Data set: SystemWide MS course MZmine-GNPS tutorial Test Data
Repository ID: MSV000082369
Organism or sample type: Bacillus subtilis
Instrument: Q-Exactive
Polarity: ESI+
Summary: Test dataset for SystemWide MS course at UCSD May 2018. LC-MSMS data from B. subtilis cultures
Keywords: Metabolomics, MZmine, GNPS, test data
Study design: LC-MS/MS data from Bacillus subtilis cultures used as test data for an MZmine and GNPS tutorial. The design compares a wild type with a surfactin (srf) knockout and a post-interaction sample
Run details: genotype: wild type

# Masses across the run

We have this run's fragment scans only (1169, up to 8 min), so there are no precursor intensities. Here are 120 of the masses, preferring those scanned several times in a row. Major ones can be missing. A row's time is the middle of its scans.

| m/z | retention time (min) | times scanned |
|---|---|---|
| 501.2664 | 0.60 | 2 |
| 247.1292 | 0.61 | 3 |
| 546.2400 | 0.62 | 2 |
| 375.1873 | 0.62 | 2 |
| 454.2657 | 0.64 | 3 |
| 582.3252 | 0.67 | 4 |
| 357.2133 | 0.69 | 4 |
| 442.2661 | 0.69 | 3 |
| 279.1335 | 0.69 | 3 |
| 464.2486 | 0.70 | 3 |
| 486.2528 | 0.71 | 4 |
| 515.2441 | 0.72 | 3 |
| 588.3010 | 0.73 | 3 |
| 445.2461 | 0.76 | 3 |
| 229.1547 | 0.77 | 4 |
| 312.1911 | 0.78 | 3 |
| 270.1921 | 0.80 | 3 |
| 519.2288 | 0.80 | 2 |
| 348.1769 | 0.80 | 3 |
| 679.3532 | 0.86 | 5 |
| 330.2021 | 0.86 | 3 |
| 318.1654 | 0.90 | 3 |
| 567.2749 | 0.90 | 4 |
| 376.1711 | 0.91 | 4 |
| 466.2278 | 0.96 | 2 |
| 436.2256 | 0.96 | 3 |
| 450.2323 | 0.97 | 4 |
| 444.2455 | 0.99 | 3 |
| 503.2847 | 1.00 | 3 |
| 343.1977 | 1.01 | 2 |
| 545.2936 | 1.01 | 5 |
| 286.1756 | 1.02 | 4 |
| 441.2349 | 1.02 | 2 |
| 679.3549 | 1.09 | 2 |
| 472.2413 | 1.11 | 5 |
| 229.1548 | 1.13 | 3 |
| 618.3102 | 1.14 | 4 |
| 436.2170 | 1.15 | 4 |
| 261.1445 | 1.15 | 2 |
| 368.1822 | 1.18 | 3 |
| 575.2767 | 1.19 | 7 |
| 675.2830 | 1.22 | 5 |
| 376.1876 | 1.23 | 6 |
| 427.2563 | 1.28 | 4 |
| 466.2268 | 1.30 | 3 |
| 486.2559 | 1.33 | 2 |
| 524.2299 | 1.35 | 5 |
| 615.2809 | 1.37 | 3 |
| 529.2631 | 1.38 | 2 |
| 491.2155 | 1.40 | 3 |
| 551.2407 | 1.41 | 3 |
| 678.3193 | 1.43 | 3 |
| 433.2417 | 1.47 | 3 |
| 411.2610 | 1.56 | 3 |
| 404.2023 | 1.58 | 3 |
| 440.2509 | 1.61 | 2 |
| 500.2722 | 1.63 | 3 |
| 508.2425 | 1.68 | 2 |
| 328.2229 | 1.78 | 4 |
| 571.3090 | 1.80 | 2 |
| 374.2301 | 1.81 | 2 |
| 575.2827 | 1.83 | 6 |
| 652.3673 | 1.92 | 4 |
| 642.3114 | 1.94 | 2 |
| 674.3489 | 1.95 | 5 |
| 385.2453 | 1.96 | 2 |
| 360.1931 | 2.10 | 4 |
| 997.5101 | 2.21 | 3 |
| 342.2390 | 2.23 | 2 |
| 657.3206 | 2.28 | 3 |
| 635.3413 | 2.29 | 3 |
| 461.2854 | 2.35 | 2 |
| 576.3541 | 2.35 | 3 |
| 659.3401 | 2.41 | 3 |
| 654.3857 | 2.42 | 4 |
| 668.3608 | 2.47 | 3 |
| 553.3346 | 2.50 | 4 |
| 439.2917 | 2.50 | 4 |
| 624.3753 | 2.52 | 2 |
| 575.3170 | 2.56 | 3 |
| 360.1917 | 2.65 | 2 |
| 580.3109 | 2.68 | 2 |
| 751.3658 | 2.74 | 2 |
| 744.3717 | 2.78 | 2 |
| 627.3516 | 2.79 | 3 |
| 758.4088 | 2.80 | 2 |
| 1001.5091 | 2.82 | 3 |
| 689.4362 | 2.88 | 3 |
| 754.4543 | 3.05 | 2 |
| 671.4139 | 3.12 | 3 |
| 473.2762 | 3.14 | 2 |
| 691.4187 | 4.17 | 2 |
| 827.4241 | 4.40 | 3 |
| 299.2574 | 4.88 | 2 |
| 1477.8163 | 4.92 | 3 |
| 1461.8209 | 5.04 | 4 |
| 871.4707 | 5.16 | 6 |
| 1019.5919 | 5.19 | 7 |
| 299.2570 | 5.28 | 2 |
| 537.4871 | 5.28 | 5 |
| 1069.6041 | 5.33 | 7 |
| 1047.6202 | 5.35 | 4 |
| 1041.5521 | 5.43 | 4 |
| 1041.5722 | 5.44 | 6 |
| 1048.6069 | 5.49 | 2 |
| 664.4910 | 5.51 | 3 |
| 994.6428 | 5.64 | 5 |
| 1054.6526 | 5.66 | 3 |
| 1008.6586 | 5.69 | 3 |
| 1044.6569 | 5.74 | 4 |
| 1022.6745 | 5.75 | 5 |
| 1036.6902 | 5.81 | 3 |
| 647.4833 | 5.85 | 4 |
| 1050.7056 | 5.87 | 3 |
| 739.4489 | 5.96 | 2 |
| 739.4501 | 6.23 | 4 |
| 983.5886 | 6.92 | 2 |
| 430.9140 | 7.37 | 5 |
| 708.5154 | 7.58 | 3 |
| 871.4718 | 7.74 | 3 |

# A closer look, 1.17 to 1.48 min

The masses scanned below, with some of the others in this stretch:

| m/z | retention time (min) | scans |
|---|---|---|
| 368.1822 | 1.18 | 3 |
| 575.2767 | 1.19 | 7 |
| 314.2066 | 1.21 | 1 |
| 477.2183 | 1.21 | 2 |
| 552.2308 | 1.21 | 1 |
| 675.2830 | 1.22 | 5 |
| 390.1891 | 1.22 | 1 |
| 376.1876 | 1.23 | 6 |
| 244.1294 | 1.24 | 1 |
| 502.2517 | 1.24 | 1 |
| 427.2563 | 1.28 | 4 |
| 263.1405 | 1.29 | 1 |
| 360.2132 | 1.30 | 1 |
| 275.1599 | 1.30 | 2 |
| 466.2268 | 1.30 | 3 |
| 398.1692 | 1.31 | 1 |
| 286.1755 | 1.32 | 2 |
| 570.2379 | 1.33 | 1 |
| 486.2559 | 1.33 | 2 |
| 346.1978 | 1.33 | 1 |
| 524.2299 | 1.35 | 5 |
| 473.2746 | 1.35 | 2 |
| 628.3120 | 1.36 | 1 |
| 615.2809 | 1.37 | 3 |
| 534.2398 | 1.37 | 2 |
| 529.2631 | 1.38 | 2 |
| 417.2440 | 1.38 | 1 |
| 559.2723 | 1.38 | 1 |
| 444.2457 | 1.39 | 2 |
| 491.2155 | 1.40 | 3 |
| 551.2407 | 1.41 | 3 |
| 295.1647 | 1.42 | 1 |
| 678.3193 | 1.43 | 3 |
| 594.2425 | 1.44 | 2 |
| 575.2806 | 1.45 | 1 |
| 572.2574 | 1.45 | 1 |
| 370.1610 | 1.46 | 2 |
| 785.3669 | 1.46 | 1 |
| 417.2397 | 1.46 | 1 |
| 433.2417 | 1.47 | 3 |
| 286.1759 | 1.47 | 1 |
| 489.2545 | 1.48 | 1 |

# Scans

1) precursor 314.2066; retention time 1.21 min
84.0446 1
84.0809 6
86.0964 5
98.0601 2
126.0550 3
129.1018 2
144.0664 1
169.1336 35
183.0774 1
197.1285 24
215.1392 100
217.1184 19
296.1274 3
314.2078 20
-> [M+H]+ of C15H27N3O4; a weak lead is Val-Pro-Val, CC(C)C(N)C(=O)N1CCCC1C(=O)NC(C(=O)O)C(C)C or something close to it.
Peak formulas, by exact mass:
  314.2078 = C15H28N3O4+ precursor
  217.1184 = C9H17N2O4+ (loss of C6H11N)
  215.1392 = C10H19N2O3+ (loss of C5H9NO)
  197.1285 = C10H17N2O2+
  169.1336 = C9H17N2O+
  86.0964 = C5H12N+
  84.0809 = C5H10N+

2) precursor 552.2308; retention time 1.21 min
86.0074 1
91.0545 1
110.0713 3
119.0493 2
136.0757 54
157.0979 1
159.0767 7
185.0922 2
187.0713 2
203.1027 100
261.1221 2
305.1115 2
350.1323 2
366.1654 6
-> [M+H]+ of C24H33N5O10; a weak lead is CC(NC(=O)C(N)CC(=O)O)C(=O)NC(Cc1ccc(O)cc1)C(=O)N1CCCC1C(=O)NC(CO)C(=O)O or something close to it. Likely class: Polypeptides.
Peak formulas, by exact mass:
  366.1654 = C17H24N3O6+
  203.1027 = C8H15N2O4+
  159.0767 = C6H11N2O3+
  136.0757 = C8H10NO+

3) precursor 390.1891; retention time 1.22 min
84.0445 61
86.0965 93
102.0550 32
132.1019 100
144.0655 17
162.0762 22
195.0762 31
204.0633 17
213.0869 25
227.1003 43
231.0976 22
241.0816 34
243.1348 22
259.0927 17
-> Fragments with one fitting formula: 162.0762 C6H12NO4+, 144.0655 C6H10NO3+, 132.1019 C6H14NO2+, 102.0550 C4H8NO2+, 86.0965 C5H12N+, 84.0445 C4H6NO+. Possible markers: 86.0965 (leucine or isoleucine immonium), 84.0445 (glutamate or glutamine fragment).

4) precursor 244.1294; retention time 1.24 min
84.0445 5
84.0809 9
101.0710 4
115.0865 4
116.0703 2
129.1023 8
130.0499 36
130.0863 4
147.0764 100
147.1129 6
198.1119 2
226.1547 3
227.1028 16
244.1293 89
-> The ion is C10H18N3O4+. May be an in-source fragment.
Peak formulas, by exact mass:
  244.1293 = C10H18N3O4+ precursor
  227.1028 = C10H15N2O4+ (loss of NH3)
  147.1129 = C6H15N2O2+ (loss of C4H3NO2)
  147.0764 = C5H11N2O3+ (loss of C5H7NO)
  130.0499 = C5H8NO3+
  129.1023 = C6H13N2O+
  115.0865 = C5H11N2O+
  84.0809 = C5H10N+
  84.0445 = C4H6NO+

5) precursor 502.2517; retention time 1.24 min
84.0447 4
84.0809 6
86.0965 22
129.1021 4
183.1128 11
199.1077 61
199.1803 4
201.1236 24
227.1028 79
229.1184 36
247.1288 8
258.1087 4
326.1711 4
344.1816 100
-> Likely formula C21H35N5O9 ([M+H]+, ion C21H36N5O9+). This scan alone may not settle the call.
Peak formulas, by exact mass:
  344.1816 = C15H26N3O6+
  247.1288 = C10H19N2O5+
  229.1184 = C10H17N2O4+
  227.1028 = C10H15N2O4+
  201.1236 = C9H17N2O3+
  199.1077 = C9H15N2O3+
  183.1128 = C9H15N2O2+
  86.0965 = C5H12N+
  84.0809 = C5H10N+

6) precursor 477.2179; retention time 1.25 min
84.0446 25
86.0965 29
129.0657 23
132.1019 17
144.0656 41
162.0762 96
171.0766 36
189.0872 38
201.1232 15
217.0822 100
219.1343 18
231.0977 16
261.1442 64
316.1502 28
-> Likely formula C19H32N4O10 ([M+H]+, ion C19H33N4O10+).
Peak formulas, by exact mass:
  316.1502 = C13H22N3O6+
  261.1442 = C11H21N2O5+
  231.0977 = C9H15N2O5+
  219.1343 = C9H19N2O4+
  217.0822 = C8H13N2O5+
  201.1232 = C9H17N2O3+
  189.0872 = C7H13N2O4+
  171.0766 = C7H11N2O3+
  162.0762 = C6H12NO4+
  144.0656 = C6H10NO3+
  132.1019 = C6H14NO2+
  129.0657 = C5H9N2O2+
  86.0965 = C5H12N+
  84.0446 = C4H6NO+

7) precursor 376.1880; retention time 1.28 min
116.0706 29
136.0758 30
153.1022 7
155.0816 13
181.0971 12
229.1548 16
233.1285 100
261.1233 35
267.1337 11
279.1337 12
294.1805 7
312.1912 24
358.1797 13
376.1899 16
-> [M+H]+ of C19H25N3O5; a weak lead is Pro-Tyr-Pro, O=C(NC(Cc1ccc(O)cc1)C(=O)N1CCCC1C(=O)O)C1CCCN1 or something close to it.
Peak formulas, by exact mass:
  376.1899 = C19H26N3O5+ precursor
  294.1805 = C15H24N3O3+ (loss of C4H2O2)
  279.1337 = C14H19N2O4+ (loss of C5H7NO)
  267.1337 = C13H19N2O4+
  261.1233 = C14H17N2O3+
  233.1285 = C13H17N2O2+
  229.1548 = C11H21N2O3+
  181.0971 = C9H13N2O2+
  155.0816 = C7H11N2O2+
  153.1022 = C8H13N2O+
  136.0758 = C8H10NO+
  116.0706 = C5H10NO2+

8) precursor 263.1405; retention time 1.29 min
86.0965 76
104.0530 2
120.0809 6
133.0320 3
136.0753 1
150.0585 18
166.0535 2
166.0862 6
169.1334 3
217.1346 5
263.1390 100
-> Fragments with one fitting formula: 120.0809 C8H10N+, 86.0965 C5H12N+. Possible markers: 86.0965 (leucine or isoleucine immonium).

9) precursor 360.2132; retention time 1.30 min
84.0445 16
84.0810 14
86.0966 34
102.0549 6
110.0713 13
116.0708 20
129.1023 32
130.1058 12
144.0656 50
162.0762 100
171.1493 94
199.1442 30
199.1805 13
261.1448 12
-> [M+H]+ of C16H29N3O6; a weak lead is Leu-Val-Glu, CC(C)CC(N)C(=O)NC(C(=O)NC(CCC(=O)O)C(=O)O)C(C)C or something close to it.
Peak formulas, by exact mass:
  261.1448 = C11H21N2O5+ (loss of C5H9NO)
  199.1805 = C11H23N2O+
  199.1442 = C10H19N2O2+
  171.1493 = C9H19N2O+
  162.0762 = C6H12NO4+
  144.0656 = C6H10NO3+
  129.1023 = C6H13N2O+
  116.0708 = C5H10NO2+
  110.0713 = C5H8N3+
  102.0549 = C4H8NO2+
  86.0966 = C5H12N+
  84.0810 = C5H10N+
  84.0445 = C4H6NO+

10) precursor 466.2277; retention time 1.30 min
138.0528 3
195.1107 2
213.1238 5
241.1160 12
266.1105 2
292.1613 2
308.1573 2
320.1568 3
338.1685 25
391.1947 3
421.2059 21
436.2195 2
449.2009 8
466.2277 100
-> Likely formula C19H33N5O7 ([M+Na]+, ion C19H33N5NaO7+).
Peak formulas, by exact mass:
  466.2277 = C19H33N5NaO7+ precursor
  449.2009 = C19H30N4NaO7+ (loss of NH3)
  421.2059 = C18H30N4NaO6+ (loss of CH3NO)
  391.1947 = C17H28N4NaO5+ (loss of C2H5NO2)
  338.1685 = C14H25N3NaO5+
  320.1568 = C11H22N5O6+
  292.1613 = C10H22N5O5+
  241.1160 = C9H18N2NaO4+
  213.1238 = C10H17N2O3+
  195.1107 = C8H16N2NaO2+
  138.0528 = C5H9NNaO2+

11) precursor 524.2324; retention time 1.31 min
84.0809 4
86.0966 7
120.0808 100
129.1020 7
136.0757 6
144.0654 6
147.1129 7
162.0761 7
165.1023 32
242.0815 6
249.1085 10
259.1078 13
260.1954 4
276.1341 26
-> Likely formula C23H33N5O9 ([M+H]+, ion C23H34N5O9+).
Peak formulas, by exact mass:
  276.1341 = C14H18N3O3+
  259.1078 = C14H15N2O3+
  249.1085 = C9H17N2O6+
  242.0815 = C14H12NO3+
  165.1023 = C9H13N2O+
  162.0761 = C6H12NO4+
  147.1129 = C6H15N2O2+
  144.0654 = C6H10NO3+
  136.0757 = C8H10NO+
  129.1020 = C6H13N2O+
  120.0808 = C8H10N+
  86.0966 = C5H12N+
  84.0809 = C5H10N+

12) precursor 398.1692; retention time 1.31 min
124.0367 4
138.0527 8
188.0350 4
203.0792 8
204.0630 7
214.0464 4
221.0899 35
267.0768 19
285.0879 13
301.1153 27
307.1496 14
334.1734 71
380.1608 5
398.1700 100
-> Elutes with scan 7, and together they fit one molecule, C19H25N3O5, as [M+H]+ there and [M+Na]+ here. So this ion is probably C19H25N3NaO5+.
Peak formulas, by exact mass:
  398.1700 = C19H25N3NaO5+ precursor
  307.1496 = C13H22N3NaO4+•
  301.1153 = C14H18N2NaO4+ (loss of C5H7NO)
  221.0899 = C9H14N2NaO3+
  214.0464 = C7H8N3O5+
  204.0630 = C9H11NNaO3+
  203.0792 = C9H12N2NaO2+
  188.0350 = C10H6NO3+
  138.0527 = C5H9NNaO2+
  124.0367 = C4H7NNaO2+

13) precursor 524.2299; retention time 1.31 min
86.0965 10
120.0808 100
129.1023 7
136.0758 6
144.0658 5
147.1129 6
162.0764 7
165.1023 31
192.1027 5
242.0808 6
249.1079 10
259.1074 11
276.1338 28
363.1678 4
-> Fragments with one fitting formula: 165.1023 C9H13N2O+, 162.0764 C6H12NO4+, 147.1129 C6H15N2O2+, 144.0658 C6H10NO3+, 136.0758 C8H10NO+, 129.1023 C6H13N2O+, 120.0808 C8H10N+, 86.0965 C5H12N+. Possible markers: 120.0808 (phenylalanine immonium).

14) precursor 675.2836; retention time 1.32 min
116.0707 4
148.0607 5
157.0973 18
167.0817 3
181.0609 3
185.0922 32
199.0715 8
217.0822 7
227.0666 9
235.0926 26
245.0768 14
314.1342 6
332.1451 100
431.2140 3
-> The ion is C27H43N6O14+.
Peak formulas, by exact mass:
  332.1451 = C13H22N3O7+
  314.1342 = C13H20N3O6+
  245.0768 = C9H13N2O6+
  235.0926 = C8H15N2O6+
  227.0666 = C9H11N2O5+
  217.0822 = C8H13N2O5+
  199.0715 = C8H11N2O4+
  185.0922 = C8H13N2O3+
  157.0973 = C7H13N2O2+
  148.0607 = C5H10NO4+
  116.0707 = C5H10NO2+

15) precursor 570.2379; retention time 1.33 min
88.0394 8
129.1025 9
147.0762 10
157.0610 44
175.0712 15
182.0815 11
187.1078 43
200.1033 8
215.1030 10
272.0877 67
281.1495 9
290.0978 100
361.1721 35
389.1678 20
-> Fragments with one fitting formula: 157.0610 C6H9N2O3+, 147.0762 C5H11N2O3+, 129.1025 C6H13N2O+, 88.0394 C3H6NO2+. Formula candidates: C22H37N5NaO11+, score 0.22.

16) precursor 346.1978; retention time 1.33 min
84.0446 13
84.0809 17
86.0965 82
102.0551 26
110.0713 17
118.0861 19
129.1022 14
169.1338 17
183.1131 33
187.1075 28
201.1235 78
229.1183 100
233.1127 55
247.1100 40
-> Likely formula C15H27N3O6 ([M+H]+, ion C15H28N3O6+).
Peak formulas, by exact mass:
  233.1127 = C9H17N2O5+
  229.1183 = C10H17N2O4+
  201.1235 = C9H17N2O3+
  187.1075 = C8H15N2O3+
  183.1131 = C9H15N2O2+
  169.1338 = C9H17N2O+
  129.1022 = C6H13N2O+
  118.0861 = C5H12NO2+
  110.0713 = C5H8N3+
  102.0551 = C4H8NO2+
  86.0965 = C5H12N+
  84.0809 = C5H10N+
  84.0446 = C4H6NO+
Ranked candidates for C15H27N3O6 [M+H]+:
  Glu-Val-Val, CC(C)C(NC(=O)C(NC(=O)C(N)CCC(=O)O)C(C)C)C(=O)O: 45%
  Val-Glu-Val, CC(C)C(N)C(=O)NC(CCC(=O)O)C(=O)NC(C(=O)O)C(C)C: 4%
  Leu-Asp-Val, CC(C)CC(N)C(=O)NC(CC(=O)O)C(=O)NC(C(=O)O)C(C)C: 3%
  other: 48%

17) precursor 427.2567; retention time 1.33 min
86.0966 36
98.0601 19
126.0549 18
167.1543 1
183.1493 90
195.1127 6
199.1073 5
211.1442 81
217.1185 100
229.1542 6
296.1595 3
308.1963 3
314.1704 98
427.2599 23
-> Likely formula C20H34N4O6 ([M+H]+, ion C20H35N4O6+). Likely class: Polypeptides.
Peak formulas, by exact mass:
  427.2599 = C20H35N4O6+ precursor
  314.1704 = C14H24N3O5+
  229.1542 = C11H21N2O3+
  217.1185 = C9H17N2O4+
  211.1442 = C11H19N2O2+
  199.1073 = C9H15N2O3+
  195.1127 = C10H15N2O2+
  183.1493 = C10H19N2O+
  126.0549 = C6H8NO2+
  98.0601 = C5H8NO+
  86.0966 = C5H12N+
Ranked candidates for C20H34N4O6 [M+H]+:
  CC(C)CC(N)C(=O)N1CCCC1C(=O)N1CCCC1C(=O)NC(C(=O)O)C(C)O (in silico): 12%
  CCC(C)C(N)C(=O)N1CCCC1C(=O)N1CCCC1C(=O)NC(C(=O)O)C(C)O (in silico): 8%
  other: 80%

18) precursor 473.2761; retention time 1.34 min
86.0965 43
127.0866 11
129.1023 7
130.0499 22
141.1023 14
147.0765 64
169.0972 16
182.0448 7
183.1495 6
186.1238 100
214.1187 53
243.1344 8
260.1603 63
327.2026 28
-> Fragments with one fitting formula: 169.0972 C8H13N2O2+, 147.0765 C5H11N2O3+, 141.1023 C7H13N2O+, 130.0499 C5H8NO3+, 129.1023 C6H13N2O+, 127.0866 C6H11N2O+, 86.0965 C5H12N+. Possible markers: 86.0965 (leucine or isoleucine immonium). Formula candidates: C25H37N4O5+, score 0.14.

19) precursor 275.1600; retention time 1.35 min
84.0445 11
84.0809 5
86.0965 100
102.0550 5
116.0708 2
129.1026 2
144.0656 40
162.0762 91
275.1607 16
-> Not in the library, but it fragments like Leu-Glu (CC(C)CC(N)C(=O)NC(CCC(=O)O)C(=O)O) offset by +14.0157 = +CH2. Formula C12H22N2O5, [M+H]+. Likely change: one more CH2 (methylated form or homolog). The scaffold is a hypothesis.
Peak formulas, by exact mass:
  275.1607 = C12H23N2O5+ precursor
  162.0762 = C6H12NO4+
  144.0656 = C6H10NO3+
  129.1026 = C6H13N2O+
  116.0708 = C5H10NO2+
  102.0550 = C4H8NO2+
  86.0965 = C5H12N+
  84.0809 = C5H10N+
  84.0445 = C4H6NO+

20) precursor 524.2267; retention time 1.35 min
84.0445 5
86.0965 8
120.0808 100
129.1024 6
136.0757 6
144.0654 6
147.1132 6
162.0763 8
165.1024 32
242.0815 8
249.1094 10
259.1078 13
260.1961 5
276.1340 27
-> Fragments with one fitting formula: 165.1024 C9H13N2O+, 162.0763 C6H12NO4+, 147.1132 C6H15N2O2+, 144.0654 C6H10NO3+, 136.0757 C8H10NO+, 129.1024 C6H13N2O+, 120.0808 C8H10N+, 86.0965 C5H12N+, 84.0445 C4H6NO+. Possible markers: 120.0808 (phenylalanine immonium).

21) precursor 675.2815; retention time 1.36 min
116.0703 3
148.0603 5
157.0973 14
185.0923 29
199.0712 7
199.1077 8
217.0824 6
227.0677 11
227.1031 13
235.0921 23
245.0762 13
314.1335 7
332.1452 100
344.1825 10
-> The ion is C27H43N6O14+. This scan alone may not settle the call.
Peak formulas, by exact mass:
  344.1825 = C15H26N3O6+
  332.1452 = C13H22N3O7+
  245.0762 = C9H13N2O6+
  235.0921 = C8H15N2O6+
  227.0677 = C10H7N6O+
  199.1077 = C9H15N2O3+
  199.0712 = C8H11N2O4+
  185.0923 = C8H13N2O3+
  157.0973 = C7H13N2O2+
  148.0603 = C5H10NO4+

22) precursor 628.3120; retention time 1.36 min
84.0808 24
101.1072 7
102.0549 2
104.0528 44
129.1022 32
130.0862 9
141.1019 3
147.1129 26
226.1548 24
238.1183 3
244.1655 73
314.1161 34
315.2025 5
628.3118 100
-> The ion is C27H46N7O8S+.
Peak formulas, by exact mass:
  628.3118 = C27H46N7O8S+ precursor
  315.2025 = C14H27N4O4+
  244.1655 = C11H22N3O3+
  238.1183 = C11H16N3O3+
  226.1548 = C11H20N3O2+
  147.1129 = C6H15N2O2+
  130.0862 = C6H12NO2+
  129.1022 = C6H13N2O+
  104.0528 = C4H10NS+
  101.1072 = C5H13N2+
  84.0808 = C5H10N+

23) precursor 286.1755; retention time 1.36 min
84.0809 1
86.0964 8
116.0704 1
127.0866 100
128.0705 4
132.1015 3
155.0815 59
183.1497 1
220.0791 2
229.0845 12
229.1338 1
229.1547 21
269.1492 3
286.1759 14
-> Likely formula C13H23N3O4 ([M+H]+, ion C13H24N3O4+). Likely class: Polypeptides.
Peak formulas, by exact mass:
  286.1759 = C13H24N3O4+ precursor
  229.1547 = C11H21N2O3+ (loss of C2H3NO)
  155.0815 = C7H11N2O2+
  128.0705 = C6H10NO2+
  127.0866 = C6H11N2O+
  86.0964 = C5H12N+
Ranked candidates for C13H23N3O4 [M+H]+:
  Gly-Pro-Leu, CC(C)CC(NC(=O)C1CCCN1C(=O)CN)C(=O)O: 23%
  Gly-Pro-Ile, CCC(C)C(NC(=O)C1CCCN1C(=O)CN)C(=O)O: 19%
  other: 58%

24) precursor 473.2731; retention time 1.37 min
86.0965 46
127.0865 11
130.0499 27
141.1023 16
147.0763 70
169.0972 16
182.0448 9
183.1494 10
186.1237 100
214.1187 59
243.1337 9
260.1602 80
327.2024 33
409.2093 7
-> Best ion formula, uncertain: C20H37N6O7+. This ion alone may not settle the call.
Peak formulas, by exact mass:
  409.2093 = C19H29N4O6+
  327.2024 = C15H27N4O4+
  260.1602 = C11H22N3O4+
  243.1337 = C11H19N2O4+
  214.1187 = C9H16N3O3+
  186.1237 = C8H16N3O2+
  183.1494 = C10H19N2O+
  182.0448 = C8H8NO4+
  169.0972 = C8H13N2O2+
  147.0763 = C5H11N2O3+
  141.1023 = C7H13N2O+
  130.0499 = C5H8NO3+
  127.0865 = C6H11N2O+
  86.0965 = C5H12N+

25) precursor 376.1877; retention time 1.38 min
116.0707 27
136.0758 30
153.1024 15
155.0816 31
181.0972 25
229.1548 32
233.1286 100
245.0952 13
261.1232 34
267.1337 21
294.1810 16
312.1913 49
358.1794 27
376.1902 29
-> [M+H]+ of C19H25N3O5; a weak lead is Pro-Tyr-Pro, O=C(NC(Cc1ccc(O)cc1)C(=O)N1CCCC1C(=O)O)C1CCCN1 or something close to it. This scan alone may not settle the call.
Peak formulas, by exact mass:
  376.1902 = C19H26N3O5+ precursor
  294.1810 = C15H24N3O3+ (loss of C4H2O2)
  267.1337 = C13H19N2O4+
  261.1232 = C14H17N2O3+
  233.1286 = C13H17N2O2+
  229.1548 = C11H21N2O3+
  181.0972 = C9H13N2O2+
  155.0816 = C7H11N2O2+
  153.1024 = C8H13N2O+
  136.0758 = C8H10NO+
  116.0707 = C5H10NO2+

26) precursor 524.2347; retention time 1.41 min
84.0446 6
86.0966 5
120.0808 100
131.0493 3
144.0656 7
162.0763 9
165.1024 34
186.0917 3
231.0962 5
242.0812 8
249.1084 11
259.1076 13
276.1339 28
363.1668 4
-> Likely formula C23H33N5O9 ([M+H]+, ion C23H34N5O9+).
Peak formulas, by exact mass:
  276.1339 = C14H18N3O3+
  259.1076 = C14H15N2O3+
  249.1084 = C9H17N2O6+
  242.0812 = C14H12NO3+
  165.1024 = C9H13N2O+
  162.0763 = C6H12NO4+
  144.0656 = C6H10NO3+
  120.0808 = C8H10N+
  86.0966 = C5H12N+
  84.0446 = C4H6NO+

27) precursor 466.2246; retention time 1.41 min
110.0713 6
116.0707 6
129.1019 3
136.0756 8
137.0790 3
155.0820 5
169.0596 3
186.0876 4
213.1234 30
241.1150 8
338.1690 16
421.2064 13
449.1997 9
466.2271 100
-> Likely formula C19H33N5O7 ([M+Na]+, ion C19H33N5NaO7+).
Peak formulas, by exact mass:
  466.2271 = C19H33N5NaO7+ precursor
  449.1997 = C19H30N4NaO7+ (loss of NH3)
  421.2064 = C18H30N4NaO6+ (loss of CH3NO)
  338.1690 = C14H25N3NaO5+
  213.1234 = C10H17N2O3+
  186.0876 = C7H12N3O3+
  169.0596 = C5H7N5O2+•
  155.0820 = C7H11N2O2+
  136.0756 = C8H10NO+
  129.1019 = C6H13N2O+
  116.0707 = C5H10NO2+
  110.0713 = C5H8N3+

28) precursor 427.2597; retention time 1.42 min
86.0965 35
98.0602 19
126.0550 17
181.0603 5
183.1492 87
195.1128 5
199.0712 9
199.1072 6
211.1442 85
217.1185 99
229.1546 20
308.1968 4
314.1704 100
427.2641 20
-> Fragments with one fitting formula: 126.0550 C6H8NO2+, 98.0602 C5H8NO+, 86.0965 C5H12N+. Possible markers: 86.0965 (leucine or isoleucine immonium).

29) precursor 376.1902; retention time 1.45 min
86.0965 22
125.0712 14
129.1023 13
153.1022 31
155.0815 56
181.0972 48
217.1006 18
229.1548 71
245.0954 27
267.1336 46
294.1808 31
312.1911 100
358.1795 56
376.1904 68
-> Best ion formula, uncertain: C16H30N3O5S+.
Peak formulas, by exact mass:
  376.1904 = C16H30N3O5S+ precursor
  358.1795 = C16H28N3O4S+ (loss of H2O)
  312.1911 = C15H26N3O4+ (loss of CH4OS)
  294.1808 = C15H24N3O3+
  267.1336 = C13H19N2O4+
  245.0954 = C10H17N2O3S+
  229.1548 = C11H21N2O3+
  217.1006 = C9H17N2O2S+
  181.0972 = C9H13N2O2+
  155.0815 = C7H11N2O2+
  153.1022 = C8H13N2O+
  129.1023 = C6H13N2O+
  125.0712 = C6H9N2O+
  86.0965 = C5H12N+

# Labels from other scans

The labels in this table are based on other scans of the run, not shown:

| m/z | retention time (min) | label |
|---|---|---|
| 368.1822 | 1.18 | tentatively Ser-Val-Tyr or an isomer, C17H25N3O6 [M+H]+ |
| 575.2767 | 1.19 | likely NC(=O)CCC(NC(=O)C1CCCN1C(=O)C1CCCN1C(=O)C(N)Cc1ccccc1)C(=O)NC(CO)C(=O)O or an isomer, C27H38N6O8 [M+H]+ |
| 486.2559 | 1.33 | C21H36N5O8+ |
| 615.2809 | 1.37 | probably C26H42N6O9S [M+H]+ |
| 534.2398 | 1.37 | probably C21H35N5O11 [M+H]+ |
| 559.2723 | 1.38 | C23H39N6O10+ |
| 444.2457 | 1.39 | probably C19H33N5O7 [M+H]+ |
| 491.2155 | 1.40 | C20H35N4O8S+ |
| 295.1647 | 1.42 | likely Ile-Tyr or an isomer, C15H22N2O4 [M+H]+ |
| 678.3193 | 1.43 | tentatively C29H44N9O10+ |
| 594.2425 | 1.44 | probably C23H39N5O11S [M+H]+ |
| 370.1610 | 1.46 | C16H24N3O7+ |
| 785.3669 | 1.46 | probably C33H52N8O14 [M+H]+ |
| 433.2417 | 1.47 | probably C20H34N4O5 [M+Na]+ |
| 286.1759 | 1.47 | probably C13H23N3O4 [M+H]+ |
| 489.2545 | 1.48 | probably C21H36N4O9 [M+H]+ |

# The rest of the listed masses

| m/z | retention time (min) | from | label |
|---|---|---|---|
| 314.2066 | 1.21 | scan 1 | tentatively Val-Pro-Val or an isomer, C15H27N3O4 [M+H]+ |
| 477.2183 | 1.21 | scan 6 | probably C19H32N4O10 [M+H]+ |
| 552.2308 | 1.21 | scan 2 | tentatively CC(NC(=O)C(N)CC(=O)O)C(=O)NC(Cc1ccc(O)cc1)C(=O)N1CCCC1C(=O)NC(CO)C(=O)O or an isomer, C24H33N5O10 [M+H]+ |
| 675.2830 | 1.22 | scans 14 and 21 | C27H43N6O14+ |
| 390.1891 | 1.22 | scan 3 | unknown |
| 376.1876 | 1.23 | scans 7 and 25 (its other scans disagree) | tentatively Pro-Tyr-Pro or an isomer, C19H25N3O5 [M+H]+ |
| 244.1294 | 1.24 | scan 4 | C10H18N3O4+ |
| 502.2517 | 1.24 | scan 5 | probably C21H35N5O9 [M+H]+ |
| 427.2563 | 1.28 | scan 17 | probably C20H34N4O6 [M+H]+ |
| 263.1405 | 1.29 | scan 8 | unknown |
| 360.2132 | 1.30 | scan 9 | tentatively Leu-Val-Glu or an isomer, C16H29N3O6 [M+H]+ |
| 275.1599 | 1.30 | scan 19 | probably C12H22N2O5 [M+H]+ |
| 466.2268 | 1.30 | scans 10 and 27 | probably C19H33N5O7 [M+Na]+ |
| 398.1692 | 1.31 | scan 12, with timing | probably C19H25N3O5 [M+Na]+, though it may just be [M+K]+ of the molecule that gives 360.2132 (tentatively Leu-Val-Glu or an isomer) |
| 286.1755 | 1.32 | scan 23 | probably C13H23N3O4 [M+H]+ |
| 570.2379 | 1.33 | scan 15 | unknown |
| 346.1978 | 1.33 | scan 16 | probably C15H27N3O6 [M+H]+ |
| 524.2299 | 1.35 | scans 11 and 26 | probably C23H33N5O9 [M+H]+ |
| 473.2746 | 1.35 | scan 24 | tentatively C20H37N6O7+ |
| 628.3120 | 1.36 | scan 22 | C27H46N7O8S+ |
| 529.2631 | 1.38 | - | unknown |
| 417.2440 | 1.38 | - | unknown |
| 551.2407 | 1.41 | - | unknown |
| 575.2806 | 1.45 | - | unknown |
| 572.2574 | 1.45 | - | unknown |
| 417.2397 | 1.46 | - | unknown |